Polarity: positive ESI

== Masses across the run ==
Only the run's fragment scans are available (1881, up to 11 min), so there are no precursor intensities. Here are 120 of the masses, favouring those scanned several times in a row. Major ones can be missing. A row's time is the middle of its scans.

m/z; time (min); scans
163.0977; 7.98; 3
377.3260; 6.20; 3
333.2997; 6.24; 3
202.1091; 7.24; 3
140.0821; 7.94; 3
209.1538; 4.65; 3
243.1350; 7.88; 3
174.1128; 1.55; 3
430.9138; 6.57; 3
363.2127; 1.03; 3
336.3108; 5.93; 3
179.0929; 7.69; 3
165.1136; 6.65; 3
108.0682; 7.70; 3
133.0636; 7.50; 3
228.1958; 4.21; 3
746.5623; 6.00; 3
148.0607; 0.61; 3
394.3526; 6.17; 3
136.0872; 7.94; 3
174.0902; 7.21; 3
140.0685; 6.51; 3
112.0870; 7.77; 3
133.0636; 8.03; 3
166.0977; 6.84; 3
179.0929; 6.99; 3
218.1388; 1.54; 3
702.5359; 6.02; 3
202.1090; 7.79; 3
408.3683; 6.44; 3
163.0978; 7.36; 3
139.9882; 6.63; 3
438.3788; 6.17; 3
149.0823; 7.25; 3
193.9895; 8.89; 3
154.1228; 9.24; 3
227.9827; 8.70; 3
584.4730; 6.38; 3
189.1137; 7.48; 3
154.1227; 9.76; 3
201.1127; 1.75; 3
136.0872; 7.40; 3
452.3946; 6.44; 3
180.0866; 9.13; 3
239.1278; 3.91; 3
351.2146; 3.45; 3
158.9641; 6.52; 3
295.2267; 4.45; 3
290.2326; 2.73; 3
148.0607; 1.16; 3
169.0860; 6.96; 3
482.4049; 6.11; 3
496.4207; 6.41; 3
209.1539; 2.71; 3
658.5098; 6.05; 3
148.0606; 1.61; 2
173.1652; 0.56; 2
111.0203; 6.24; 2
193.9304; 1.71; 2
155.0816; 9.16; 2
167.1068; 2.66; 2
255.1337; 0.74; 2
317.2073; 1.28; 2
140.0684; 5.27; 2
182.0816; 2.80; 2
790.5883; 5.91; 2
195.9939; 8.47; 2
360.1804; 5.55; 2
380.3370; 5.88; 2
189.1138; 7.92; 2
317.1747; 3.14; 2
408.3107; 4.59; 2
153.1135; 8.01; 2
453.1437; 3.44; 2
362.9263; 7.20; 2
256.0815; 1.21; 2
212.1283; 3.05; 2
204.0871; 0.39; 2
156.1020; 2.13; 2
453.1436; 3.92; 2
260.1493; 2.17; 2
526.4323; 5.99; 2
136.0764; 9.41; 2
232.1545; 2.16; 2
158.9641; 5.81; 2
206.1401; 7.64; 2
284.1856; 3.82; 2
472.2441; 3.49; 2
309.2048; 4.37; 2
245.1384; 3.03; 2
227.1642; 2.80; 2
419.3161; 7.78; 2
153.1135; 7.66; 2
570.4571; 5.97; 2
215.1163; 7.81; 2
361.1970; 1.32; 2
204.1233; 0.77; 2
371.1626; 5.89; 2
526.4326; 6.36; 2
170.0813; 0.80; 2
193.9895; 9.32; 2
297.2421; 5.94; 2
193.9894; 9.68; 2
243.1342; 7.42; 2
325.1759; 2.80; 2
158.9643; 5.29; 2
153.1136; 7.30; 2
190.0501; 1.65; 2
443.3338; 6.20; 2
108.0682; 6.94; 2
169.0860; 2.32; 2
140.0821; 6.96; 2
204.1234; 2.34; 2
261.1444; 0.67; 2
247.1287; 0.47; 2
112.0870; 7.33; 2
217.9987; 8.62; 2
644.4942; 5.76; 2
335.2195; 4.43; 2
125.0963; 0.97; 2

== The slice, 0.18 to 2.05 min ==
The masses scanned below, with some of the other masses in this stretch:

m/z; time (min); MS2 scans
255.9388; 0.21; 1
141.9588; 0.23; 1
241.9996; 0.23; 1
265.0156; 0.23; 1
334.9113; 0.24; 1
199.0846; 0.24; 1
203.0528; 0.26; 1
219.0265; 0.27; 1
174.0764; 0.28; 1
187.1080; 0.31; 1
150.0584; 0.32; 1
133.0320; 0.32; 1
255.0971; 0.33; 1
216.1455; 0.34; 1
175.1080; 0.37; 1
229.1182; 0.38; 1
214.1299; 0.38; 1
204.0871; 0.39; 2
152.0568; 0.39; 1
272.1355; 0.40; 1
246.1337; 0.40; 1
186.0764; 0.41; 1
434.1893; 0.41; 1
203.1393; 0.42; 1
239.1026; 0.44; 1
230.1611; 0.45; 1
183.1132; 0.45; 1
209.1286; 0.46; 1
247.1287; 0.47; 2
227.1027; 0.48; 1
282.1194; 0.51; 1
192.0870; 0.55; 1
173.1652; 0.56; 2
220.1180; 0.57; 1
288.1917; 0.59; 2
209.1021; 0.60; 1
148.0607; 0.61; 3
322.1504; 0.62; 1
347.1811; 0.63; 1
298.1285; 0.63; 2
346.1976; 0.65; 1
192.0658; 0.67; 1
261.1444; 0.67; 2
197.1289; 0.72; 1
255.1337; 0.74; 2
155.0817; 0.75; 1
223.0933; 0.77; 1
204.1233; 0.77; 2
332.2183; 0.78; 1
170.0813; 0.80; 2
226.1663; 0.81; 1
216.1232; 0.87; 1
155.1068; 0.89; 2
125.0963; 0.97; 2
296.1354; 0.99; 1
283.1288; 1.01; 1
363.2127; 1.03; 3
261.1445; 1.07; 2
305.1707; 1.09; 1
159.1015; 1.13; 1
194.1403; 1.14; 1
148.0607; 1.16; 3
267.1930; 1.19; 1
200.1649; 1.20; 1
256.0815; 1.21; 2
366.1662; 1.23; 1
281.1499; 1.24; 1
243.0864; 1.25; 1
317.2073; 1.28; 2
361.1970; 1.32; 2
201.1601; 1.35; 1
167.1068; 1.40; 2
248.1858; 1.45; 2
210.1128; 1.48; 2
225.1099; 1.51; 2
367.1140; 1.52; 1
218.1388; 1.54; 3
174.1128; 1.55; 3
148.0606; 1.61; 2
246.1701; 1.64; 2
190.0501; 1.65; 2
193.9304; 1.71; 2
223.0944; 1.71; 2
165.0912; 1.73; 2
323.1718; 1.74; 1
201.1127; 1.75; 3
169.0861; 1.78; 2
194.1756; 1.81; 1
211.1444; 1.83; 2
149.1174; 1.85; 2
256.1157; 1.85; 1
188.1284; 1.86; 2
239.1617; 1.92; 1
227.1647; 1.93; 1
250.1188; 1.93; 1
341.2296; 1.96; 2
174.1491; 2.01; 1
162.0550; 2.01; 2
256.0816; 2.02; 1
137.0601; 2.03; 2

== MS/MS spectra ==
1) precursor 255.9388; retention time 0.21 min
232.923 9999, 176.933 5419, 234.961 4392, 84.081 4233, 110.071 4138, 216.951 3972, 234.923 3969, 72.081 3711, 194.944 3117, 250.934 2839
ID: Reads as inorganic or metal-containing ion.

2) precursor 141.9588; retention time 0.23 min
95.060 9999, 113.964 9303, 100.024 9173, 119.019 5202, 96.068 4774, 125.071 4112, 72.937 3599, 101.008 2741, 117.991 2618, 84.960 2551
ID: Probably not a sample metabolite as such: iron adduct ion, FeC3H4NO2+. A better scan would help confirm this.

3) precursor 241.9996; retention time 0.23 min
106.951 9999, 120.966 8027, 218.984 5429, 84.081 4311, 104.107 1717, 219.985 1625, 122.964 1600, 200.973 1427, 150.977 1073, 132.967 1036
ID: Reads as inorganic or metal-containing ion. A better scan would help confirm this.

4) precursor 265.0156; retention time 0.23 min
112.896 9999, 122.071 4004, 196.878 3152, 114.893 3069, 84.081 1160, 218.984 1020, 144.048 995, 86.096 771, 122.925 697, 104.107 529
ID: Probably not a sample metabolite as such: calcium adduct ion, CaC12H10O3Na+. A better scan would help confirm this.

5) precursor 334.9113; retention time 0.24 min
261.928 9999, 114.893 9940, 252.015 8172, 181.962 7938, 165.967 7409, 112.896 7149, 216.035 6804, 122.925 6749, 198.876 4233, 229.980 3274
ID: Reads as inorganic or metal-containing ion.

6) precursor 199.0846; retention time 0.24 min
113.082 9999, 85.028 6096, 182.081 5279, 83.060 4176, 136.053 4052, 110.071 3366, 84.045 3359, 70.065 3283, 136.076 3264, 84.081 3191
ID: Low-mass fragments fit 136.076 C8H10NO+, 113.082 C4H9N4+, 110.071 C5H8N3+, 84.081 C5H10N+, 84.045 C4H6NO+, 83.060 C4H7N2+, 70.065 C4H8N+. Often a marker: 136.076 (tyrosine immonium), 110.071 (histidine immonium), 84.081 (lysine or pipecolate immonium); isomers are possible.

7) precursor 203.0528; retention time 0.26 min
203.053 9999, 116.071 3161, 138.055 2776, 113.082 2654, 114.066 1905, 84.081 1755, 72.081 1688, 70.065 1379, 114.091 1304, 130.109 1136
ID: Low-mass fragments fit 138.055 C7H8NO2+.

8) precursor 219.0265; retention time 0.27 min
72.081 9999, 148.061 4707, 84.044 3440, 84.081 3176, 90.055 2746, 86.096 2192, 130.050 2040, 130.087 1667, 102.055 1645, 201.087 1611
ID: Low-mass fragments fit 130.050 C5H8NO3+, 102.055 C4H8NO2+, 90.055 C3H8NO2+, 84.044 C4H6NO+. Often a marker: 84.044 (glutamate or glutamine fragment); isomers are possible.

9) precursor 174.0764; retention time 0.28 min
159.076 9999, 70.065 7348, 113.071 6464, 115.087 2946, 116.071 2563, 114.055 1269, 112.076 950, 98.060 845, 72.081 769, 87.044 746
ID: Tentative composition C7H12NO4+. Some main peaks are unassigned, so the spectrum may be mixed.

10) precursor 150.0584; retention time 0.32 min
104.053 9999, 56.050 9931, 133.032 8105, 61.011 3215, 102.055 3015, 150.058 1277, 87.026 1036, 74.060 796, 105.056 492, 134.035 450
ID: [M+H]+, C5H11NO2S, S(C)CCC(N)C(=O)O, Methionine [level 2].
Fragment ions:
  150.058 = C5H12NO2S+ (precursor)
  133.032 = C5H9O2S+ (NH3 lost)
  104.053 = C4H10NS+ (CH2O2 lost)
  102.055 = C4H8NO2+ (CH4S lost)
  87.026 = C4H7S+ (CH5NO2 lost)
  74.060 = C3H8NO+ (C2H4OS lost)
  61.011 = C2H5S+ (C3H7NO2 lost)
  56.050 = C3H6N+ (C2H6O2S lost)

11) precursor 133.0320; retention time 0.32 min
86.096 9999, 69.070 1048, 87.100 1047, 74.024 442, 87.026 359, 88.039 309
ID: Elutes with scan 10, and together they fit one molecule, C5H11NO2S, as [M+H]+ there and [M+H-NH3]+ here. From this scan alone: Low-mass fragments fit 69.070 C5H9+.

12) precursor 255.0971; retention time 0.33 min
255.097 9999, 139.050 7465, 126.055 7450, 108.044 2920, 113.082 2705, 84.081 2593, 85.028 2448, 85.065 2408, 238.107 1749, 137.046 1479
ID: Tentative composition C11H15N2O5+.
Fragment ions:
  255.097 = C11H15N2O5+ (precursor)
  139.050 = C6H7N2O2+ (C5H8O3 lost)
  126.055 = C6H8NO2+ (C5H7NO3 lost)
  108.044 = C6H6NO+ (C5H9NO4 lost)
  85.065 = C5H9O+ (C6H6N2O4 lost)
  85.028 = C4H5O2+ (C7H10N2O3 lost)
  84.081 = C5H10N+ (C6H5NO5 lost)

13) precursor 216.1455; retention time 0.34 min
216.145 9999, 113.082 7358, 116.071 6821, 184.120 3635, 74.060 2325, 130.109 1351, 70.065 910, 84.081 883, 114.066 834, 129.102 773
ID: C8H18N5O2+; most likely C8H17N5O2 as [M+H]+. No structure assigned.
Fragment ions:
  216.145 = C8H18N5O2+ (precursor)
  184.120 = C7H14N5O+ (CH4O lost)
  129.102 = C6H13N2O+ (C2H5N3O lost)
  116.071 = C5H10NO2+ (C3H8N4 lost)
  114.066 = C4H8N3O+ (C4H10N2O lost)
  113.082 = C4H9N4+ (C4H9NO2 lost)
  84.081 = C5H10N+ (C3H8N4O2 lost)
  74.060 = C3H8NO+ (C5H10N4O lost)
  70.065 = C4H8N+ (C4H10N4O2 lost)

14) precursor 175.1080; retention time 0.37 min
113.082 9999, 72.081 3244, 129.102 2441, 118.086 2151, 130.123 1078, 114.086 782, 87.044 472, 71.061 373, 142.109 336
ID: Composition C7H15N2O3+; not identified further.

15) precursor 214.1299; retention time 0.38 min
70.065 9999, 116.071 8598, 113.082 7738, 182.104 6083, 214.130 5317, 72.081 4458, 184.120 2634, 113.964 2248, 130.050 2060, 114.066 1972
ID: C8H16N5O2+; most likely C8H15N5O2 as [M+H]+. No structure assigned.
Fragment ions:
  214.130 = C8H16N5O2+ (precursor)
  184.120 = C7H14N5O+ (CH2O lost)
  182.104 = C7H12N5O+ (CH4O lost)
  116.071 = C5H10NO2+ (C3H6N4 lost)
  114.066 = C4H8N3O+ (C4H8N2O lost)
  113.082 = C4H9N4+ (C4H7NO2 lost)
  72.081 = C4H10N+ (C4H6N4O2 lost)
  70.065 = C4H8N+ (C4H8N4O2 lost)

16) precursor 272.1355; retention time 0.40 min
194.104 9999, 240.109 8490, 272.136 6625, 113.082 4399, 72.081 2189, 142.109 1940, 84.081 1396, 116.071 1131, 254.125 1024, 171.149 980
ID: C10H18N5O4+; most likely C10H17N5O4 as [M+H]+. No structure assigned.
Fragment ions:
  272.136 = C10H18N5O4+ (precursor)
  254.125 = C10H16N5O3+ (H2O lost)
  240.109 = C9H14N5O3+ (CH4O lost)
  194.104 = C8H12N5O+ (C2H6O3 lost)
  142.109 = C5H12N5+ (C5H6O4 lost)
  116.071 = C5H10NO2+ (C5H8N4O2 lost)
  113.082 = C4H9N4+ (C6H9NO4 lost)
  84.081 = C5H10N+ (C5H8N4O4 lost)
  72.081 = C4H10N+

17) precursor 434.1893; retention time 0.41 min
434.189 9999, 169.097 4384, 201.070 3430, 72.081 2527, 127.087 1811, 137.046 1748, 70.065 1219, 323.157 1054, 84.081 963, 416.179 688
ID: C17H32N5O4S2+; most likely C17H31N5O4S2 as [M+H]+. No structure assigned. Likely class: Carboxylic acids and derivatives.
Fragment ions:
  434.189 = C17H32N5O4S2+ (precursor)
  416.179 = C17H30N5O3S2+ (H2O lost)
  323.157 = C12H27N4O2S2+ (C5H5NO2 lost)
  169.097 = C8H13N2O2+
  127.087 = C6H11N2O+
  84.081 = C5H10N+
  72.081 = C4H10N+
  70.065 = C4H8N+

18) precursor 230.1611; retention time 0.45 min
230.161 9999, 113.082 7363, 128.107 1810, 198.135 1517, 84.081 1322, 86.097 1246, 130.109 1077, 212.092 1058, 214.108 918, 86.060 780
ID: Composition C9H20N5O2+; not identified further.
Fragment ions:
  230.161 = C9H20N5O2+ (precursor)
  198.135 = C8H16N5O+ (CH4O lost)
  128.107 = C7H14NO+ (C2H6N4O lost)
  113.082 = C4H9N4+ (C5H11NO2 lost)
  86.097 = C5H12N+ (C4H8N4O2 lost)
  86.060 = C4H8NO+ (C5H12N4O lost)
  84.081 = C5H10N+ (C4H10N4O2 lost)

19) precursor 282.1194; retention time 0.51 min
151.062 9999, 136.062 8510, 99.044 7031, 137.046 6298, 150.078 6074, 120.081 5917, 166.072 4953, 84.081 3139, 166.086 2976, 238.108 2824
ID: Tentative composition C11H16N5O4+.
Fragment ions:
  166.086 = C9H12NO2+ (C2H4N4O2 lost)
  166.072 = C6H8N5O+ (C5H8O3 lost)
  151.062 = C6H7N4O+ (C5H9NO3 lost)
  150.078 = C6H8N5+ (C5H8O4 lost)
  137.046 = C5H5N4O+ (C6H11NO3 lost)
  136.062 = C5H6N5+ (C6H10O4 lost)
  120.081 = C8H10N+ (C3H6N4O4 lost)
  99.044 = C5H7O2+ (C6H9N5O2 lost)
  84.081 = C5H10N+ (C6H6N4O4 lost)

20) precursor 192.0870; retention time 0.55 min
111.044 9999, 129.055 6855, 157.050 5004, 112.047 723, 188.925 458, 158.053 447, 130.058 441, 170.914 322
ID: C7H14NO5+; most likely C7H10O5 as [M+NH4]+. No structure assigned.
Fragment ions:
  157.050 = C7H9O4+ (H2O + NH3 lost)
  129.055 = C6H9O3+ (CH5NO2 lost)
  111.044 = C6H7O2+
Chance of each structure for C7H10O5 [M+NH4]+:
  4-oxoheptanedioic acid, O=C(O)CCC(=O)CCC(=O)O, p=0.34
  2-Oxoheptanedioic acid, O=C(O)CCCCC(=O)C(=O)O, p=0.05
  none of these, p=0.61

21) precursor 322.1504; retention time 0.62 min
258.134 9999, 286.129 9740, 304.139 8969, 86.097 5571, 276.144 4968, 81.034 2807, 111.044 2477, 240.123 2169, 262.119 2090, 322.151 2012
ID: C13H24NO8+; most likely C13H23NO8 as [M+H]+. No structure assigned.
Fragment ions:
  322.151 = C13H24NO8+ (precursor)
  304.139 = C13H22NO7+ (H2O lost)
  286.129 = C13H20NO6+ (2 H2O lost)
  276.144 = C12H22NO6+ (CH2O2 lost)
  258.134 = C12H20NO5+ (CH2O2 + H2O lost)
  240.123 = C12H18NO4+
  111.044 = C6H7O2+
  86.097 = C5H12N+
  81.034 = C5H5O+

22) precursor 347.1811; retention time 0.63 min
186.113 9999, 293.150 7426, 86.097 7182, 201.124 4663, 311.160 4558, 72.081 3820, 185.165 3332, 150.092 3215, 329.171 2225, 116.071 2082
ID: C15H27N2O7+; most likely C15H26N2O7 as [M+H]+. No structure assigned.
Fragment ions:
  329.171 = C15H25N2O6+ (H2O lost)
  311.160 = C15H23N2O5+ (2 H2O lost)
  293.150 = C15H21N2O4+ (3 H2O lost)
  201.124 = C9H17N2O3+ (C6H10O4 lost)
  186.113 = C9H16NO3+ (C6H11NO4 lost)
  185.165 = C10H21N2O+ (C5H6O6 lost)
  150.092 = C9H12NO+ (C6H15NO6 lost)
  116.071 = C5H10NO2+
  86.097 = C5H12N+
  72.081 = C4H10N+

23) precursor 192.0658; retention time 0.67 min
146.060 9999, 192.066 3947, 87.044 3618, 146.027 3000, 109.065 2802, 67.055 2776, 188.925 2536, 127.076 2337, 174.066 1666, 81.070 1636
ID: Composition C10H10NO3+; not identified further.
Fragment ions:
  192.066 = C10H10NO3+ (precursor)
  146.060 = C9H8NO+ (CH2O2 lost)
  109.065 = C7H9O+ (C3HNO2 lost)
  87.044 = C4H7O2+ (C6H3NO lost)
  67.055 = C5H7+ (C5H3NO3 lost)
Chance of each structure for C10H9NO3 [M+H]+:
  5-hydroxyindole-3-acetic acid, O=C(O)Cc1c[nH]c2ccc(O)cc12, p=0.14
  2-(2-hydroxy-1H-indol-5-yl)acetic acid, O=C(O)Cc1ccc2[nH]c(O)cc2c1, p=0.03
  none of these, p=0.83

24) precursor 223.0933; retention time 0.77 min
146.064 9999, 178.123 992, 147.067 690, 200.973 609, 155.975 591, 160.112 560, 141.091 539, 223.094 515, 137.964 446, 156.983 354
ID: Low-mass fragments fit 141.091 C8H13O2+.

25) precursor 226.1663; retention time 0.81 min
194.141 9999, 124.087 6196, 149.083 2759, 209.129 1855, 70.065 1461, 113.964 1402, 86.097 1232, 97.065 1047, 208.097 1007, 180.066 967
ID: C10H20N5O+; most likely C10H19N5O as [M+H]+. No structure assigned.
Fragment ions:
  194.141 = C9H16N5+ (CH4O lost)
  149.083 = C7H9N4+
  124.087 = C6H10N3+ (C4H10N2O lost)
  97.065 = C6H9O+ (C4H11N5 lost)
  86.097 = C5H12N+ (C5H8N4O lost)
  70.065 = C4H8N+ (C6H12N4O lost)

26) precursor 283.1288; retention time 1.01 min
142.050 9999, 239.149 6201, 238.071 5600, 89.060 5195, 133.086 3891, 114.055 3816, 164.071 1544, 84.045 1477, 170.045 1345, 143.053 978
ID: Composition C13H19N2O5+; not identified further.
Fragment ions:
  238.071 = C11H12NO5+ (C2H7N lost)
  170.045 = C7H8NO4+ (C6H11NO lost)
  164.071 = C9H10NO2+ (C4H9NO3 lost)
  142.050 = C6H8NO3+ (C7H11NO2 lost)
  133.086 = C6H13O3+ (C7H6N2O2 lost)
  114.055 = C5H8NO2+ (C8H11NO3 lost)
  89.060 = C4H9O2+ (C9H10N2O3 lost)
  84.045 = C4H6NO+ (C9H13NO4 lost)

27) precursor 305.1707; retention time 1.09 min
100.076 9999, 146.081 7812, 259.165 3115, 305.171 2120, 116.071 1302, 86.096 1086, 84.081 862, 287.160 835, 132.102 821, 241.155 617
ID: C13H25N2O6+; most likely C13H24N2O6 as [M+H]+. No structure assigned.
Fragment ions:
  305.171 = C13H25N2O6+ (precursor)
  287.160 = C13H23N2O5+ (H2O lost)
  259.165 = C12H23N2O4+ (CH2O2 lost)
  241.155 = C12H21N2O3+ (CH2O2 + H2O lost)
  146.081 = C6H12NO3+ (C7H13NO3 lost)
  132.102 = C6H14NO2+ (C7H11NO4 lost)
  116.071 = C5H10NO2+ (C8H15NO4 lost)
  100.076 = C5H10NO+
  86.096 = C5H12N+
  84.081 = C5H10N+
Chance of each structure for C13H24N2O6 [M+H]+:
  CCC(C)C(NC(=O)C(NC(C)C(=O)O)C(C)O)C(=O)O (in silico), p=0.05
  CCC(C)C(NC(=O)C(C)NC(C(=O)O)C(C)O)C(=O)O (in silico), p=0.05
  none of these, p=0.90

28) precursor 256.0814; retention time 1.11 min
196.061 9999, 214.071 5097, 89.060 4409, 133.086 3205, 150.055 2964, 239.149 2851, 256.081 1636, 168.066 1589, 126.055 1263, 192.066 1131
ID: C11H14NO6+; most likely C11H13NO6 as [M+H]+. No structure assigned.
Fragment ions:
  256.081 = C11H14NO6+ (precursor)
  214.071 = C9H12NO5+ (C2H2O lost)
  196.061 = C9H10NO4+ (C2H4O2 lost)
  192.066 = C10H10NO3+ (CH2O2 + H2O lost)
  168.066 = C8H10NO3+ (C3H4O3 lost)
  150.055 = C8H8NO2+ (C3H6O4 lost)
  126.055 = C6H8NO2+ (C5H6O4 lost)
  89.060 = C4H9O2+ (C7H5NO4 lost)

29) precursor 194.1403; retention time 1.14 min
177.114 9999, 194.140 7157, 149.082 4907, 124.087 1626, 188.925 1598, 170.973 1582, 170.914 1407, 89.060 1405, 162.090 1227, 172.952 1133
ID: Neutral losses: NH3 to 177.114, C2H7N to 149.082. Tentative formulas, best first: C9H16N5+, score 0.75. If right, neutral C9H15N5, [M+H]+. If C9H16N5+: peaks explained: 149.082 C7H9N4+, 124.087 C6H10N3+.

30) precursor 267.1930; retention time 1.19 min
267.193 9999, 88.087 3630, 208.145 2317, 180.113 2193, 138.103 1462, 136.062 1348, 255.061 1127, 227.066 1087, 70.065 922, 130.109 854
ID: Low-mass fragments fit 138.103 C7H12N3+, 136.062 C5H6N5+, 88.087 C3H10N3+. Often a marker: 136.062 (protonated adenine); isomers are possible. Tentative formulas, best first: C12H23N6O+, score 0.14.

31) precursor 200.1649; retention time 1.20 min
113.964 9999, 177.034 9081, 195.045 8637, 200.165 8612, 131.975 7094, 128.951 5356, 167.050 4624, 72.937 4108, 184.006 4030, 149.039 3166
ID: Tentative composition C11H22NO2+. Some main peaks are unassigned, so the spectrum may be mixed.

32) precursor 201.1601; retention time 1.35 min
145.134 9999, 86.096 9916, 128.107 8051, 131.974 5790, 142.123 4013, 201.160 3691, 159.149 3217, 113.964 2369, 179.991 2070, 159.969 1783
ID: C10H21N2O2+; most likely C10H20N2O2 as [M+H]+. No structure assigned.
Fragment ions:
  201.160 = C10H21N2O2+ (precursor)
  159.149 = C8H19N2O+ (C2H2O lost)
  145.134 = C7H17N2O+ (C3H4O lost)
  142.123 = C8H16NO+ (C2H5NO lost)
  128.107 = C7H14NO+ (C3H7NO lost)
  86.096 = C5H12N+ (C5H9NO2 lost)
Chance of each structure for C10H20N2O2 [M+H]+:
  CCC(=O)NCCCCCNC(C)=O (in silico), p=0.15
  none of these, p=0.85

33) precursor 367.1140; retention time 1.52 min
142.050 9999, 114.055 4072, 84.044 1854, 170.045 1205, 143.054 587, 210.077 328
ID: Tentative composition C16H19N2O8+.
Fragment ions:
  170.045 = C7H8NO4+ (C9H11NO4 lost)
  142.050 = C6H8NO3+
  114.055 = C5H8NO2+
  84.044 = C4H6NO+

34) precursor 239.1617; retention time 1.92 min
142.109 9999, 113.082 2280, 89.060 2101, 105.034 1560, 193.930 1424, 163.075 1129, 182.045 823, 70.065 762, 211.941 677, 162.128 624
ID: Tentative composition C12H24NaO3+. The call may need more than this one scan. Some main peaks are unassigned, so the spectrum may be mixed.

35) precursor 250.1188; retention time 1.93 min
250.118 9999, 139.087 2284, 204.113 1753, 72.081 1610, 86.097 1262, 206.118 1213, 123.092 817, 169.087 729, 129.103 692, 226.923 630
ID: Tentative composition C12H16N3O3+.
Fragment ions:
  250.118 = C12H16N3O3+ (precursor)
  204.113 = C11H14N3O+ (CH2O2 lost)
  169.087 = C9H13O3+ (C3H3N3 lost)
  139.087 = C7H11N2O+ (C5H5NO2 lost)
  129.103 = C6H13N2O+ (C6H3NO2 lost)
  123.092 = C7H11N2+ (C5H5NO3 lost)
  86.097 = C5H12N+ (C7H4N2O3 lost)
  72.081 = C4H10N+ (C8H6N2O3 lost)

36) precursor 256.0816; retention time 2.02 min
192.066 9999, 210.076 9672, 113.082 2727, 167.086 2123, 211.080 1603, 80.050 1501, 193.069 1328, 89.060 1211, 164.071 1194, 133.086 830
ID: C11H14NO6+; most likely C11H13NO6 as [M+H]+. No structure assigned.
Fragment ions:
  210.076 = C10H12NO4+ (CH2O2 lost)
  192.066 = C10H10NO3+ (CH2O2 + H2O lost)
  164.071 = C9H10NO2+ (C2H4O4 lost)
  89.060 = C4H9O2+ (C7H5NO4 lost)
  80.050 = C5H6N+ (C6H8O6 lost)

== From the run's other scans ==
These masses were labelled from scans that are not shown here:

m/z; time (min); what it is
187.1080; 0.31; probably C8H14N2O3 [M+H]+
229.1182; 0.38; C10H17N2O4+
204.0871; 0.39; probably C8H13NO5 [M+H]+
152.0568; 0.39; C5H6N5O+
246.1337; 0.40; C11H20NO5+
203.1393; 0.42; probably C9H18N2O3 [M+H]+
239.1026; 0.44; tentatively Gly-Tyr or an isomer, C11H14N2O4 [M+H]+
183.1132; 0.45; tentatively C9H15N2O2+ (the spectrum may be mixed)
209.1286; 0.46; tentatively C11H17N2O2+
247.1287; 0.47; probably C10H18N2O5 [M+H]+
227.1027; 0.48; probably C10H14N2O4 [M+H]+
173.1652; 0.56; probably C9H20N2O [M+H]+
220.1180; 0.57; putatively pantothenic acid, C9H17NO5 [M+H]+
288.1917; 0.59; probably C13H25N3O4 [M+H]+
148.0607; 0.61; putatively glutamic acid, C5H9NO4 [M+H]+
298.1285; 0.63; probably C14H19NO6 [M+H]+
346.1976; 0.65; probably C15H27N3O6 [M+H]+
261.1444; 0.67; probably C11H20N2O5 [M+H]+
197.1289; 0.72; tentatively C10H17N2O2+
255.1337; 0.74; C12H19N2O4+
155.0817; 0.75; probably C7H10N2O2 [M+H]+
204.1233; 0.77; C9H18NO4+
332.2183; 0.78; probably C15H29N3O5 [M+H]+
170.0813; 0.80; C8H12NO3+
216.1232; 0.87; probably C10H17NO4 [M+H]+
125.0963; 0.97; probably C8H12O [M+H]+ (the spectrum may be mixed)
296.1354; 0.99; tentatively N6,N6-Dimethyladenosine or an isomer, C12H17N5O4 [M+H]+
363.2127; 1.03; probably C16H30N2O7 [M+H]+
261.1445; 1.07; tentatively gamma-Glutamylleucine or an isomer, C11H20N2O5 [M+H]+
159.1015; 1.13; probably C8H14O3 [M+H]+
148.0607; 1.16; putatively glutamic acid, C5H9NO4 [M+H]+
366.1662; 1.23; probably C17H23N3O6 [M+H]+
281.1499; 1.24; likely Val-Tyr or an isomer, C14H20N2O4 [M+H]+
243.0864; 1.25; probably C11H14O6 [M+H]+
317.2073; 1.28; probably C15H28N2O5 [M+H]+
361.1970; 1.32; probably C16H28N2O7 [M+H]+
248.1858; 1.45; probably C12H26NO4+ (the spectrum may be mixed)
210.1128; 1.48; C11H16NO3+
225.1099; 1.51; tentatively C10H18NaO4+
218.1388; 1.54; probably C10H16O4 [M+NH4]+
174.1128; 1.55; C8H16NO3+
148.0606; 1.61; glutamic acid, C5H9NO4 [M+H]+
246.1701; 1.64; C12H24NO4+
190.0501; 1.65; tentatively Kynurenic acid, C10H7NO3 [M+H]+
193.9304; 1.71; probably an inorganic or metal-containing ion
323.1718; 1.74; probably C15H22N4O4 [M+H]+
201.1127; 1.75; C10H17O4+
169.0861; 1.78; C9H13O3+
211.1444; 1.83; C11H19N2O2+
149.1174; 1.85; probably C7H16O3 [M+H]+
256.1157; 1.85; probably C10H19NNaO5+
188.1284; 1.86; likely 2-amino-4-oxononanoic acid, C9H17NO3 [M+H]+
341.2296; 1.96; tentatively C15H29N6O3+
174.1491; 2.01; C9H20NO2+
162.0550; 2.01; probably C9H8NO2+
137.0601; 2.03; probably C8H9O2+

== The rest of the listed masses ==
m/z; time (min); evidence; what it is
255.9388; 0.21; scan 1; probably an inorganic or metal-containing ion
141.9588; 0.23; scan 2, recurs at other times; probably an iron adduct ion (perhaps background, or a peak's tail)
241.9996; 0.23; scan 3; probably an inorganic or metal-containing ion
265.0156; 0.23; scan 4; probably a calcium adduct ion
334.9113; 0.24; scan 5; probably an inorganic or metal-containing ion
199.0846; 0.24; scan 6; unknown
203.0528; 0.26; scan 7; unknown
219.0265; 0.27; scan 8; unknown
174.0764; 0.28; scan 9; tentatively C7H12NO4+ (the spectrum may be mixed)
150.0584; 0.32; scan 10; putatively Methionine, C5H11NO2S [M+H]+
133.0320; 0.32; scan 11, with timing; probably [M+H-NH3]+ of the molecule that gives 150.0584 (putatively Methionine)
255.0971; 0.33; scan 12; tentatively C11H15N2O5+
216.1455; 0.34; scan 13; probably C8H17N5O2 [M+H]+
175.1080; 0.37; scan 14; probably C7H15N2O3+
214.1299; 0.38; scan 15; probably C8H15N5O2 [M+H]+
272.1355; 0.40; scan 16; probably C10H17N5O4 [M+H]+
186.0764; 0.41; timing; probably [M+H-H2O]+ of the molecule that gives 204.0871 (C8H13NO5)
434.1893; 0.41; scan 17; probably C17H31N5O4S2 [M+H]+
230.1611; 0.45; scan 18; C9H20N5O2+
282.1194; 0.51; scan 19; tentatively C11H16N5O4+
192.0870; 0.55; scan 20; probably C7H10O5 [M+NH4]+
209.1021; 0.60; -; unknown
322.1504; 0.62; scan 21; probably C13H23NO8 [M+H]+
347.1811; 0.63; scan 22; probably C15H26N2O7 [M+H]+
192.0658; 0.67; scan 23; C10H10NO3+
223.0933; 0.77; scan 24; unknown
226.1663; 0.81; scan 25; probably C10H19N5O [M+H]+
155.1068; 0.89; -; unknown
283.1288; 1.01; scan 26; C13H19N2O5+
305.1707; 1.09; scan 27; probably C13H24N2O6 [M+H]+
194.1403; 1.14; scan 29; unknown
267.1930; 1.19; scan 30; unknown
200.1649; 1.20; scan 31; tentatively C11H22NO2+ (the spectrum may be mixed)
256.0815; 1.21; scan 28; probably C11H13NO6 [M+H]+
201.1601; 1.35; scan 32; probably C10H20N2O2 [M+H]+
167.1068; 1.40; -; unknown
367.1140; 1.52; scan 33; tentatively C16H19N2O8+
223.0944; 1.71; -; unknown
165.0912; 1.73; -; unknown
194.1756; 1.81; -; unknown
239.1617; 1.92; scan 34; tentatively C12H24NaO3+ (the spectrum may be mixed)
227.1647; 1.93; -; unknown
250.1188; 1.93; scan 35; tentatively C12H16N3O3+
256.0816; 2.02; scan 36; probably C11H13NO6 [M+H]+

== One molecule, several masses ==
- At 0.32 min, 2 masses probably come from one molecule, putatively Methionine (C5H11NO2S): 150.0584 [M+H]+ and 133.0320 [M+H-NH3]+.
- At 0.39 min, 2 masses probably come from one molecule, C8H13NO5: 204.0871 [M+H]+ and 186.0764 [M+H-H2O]+.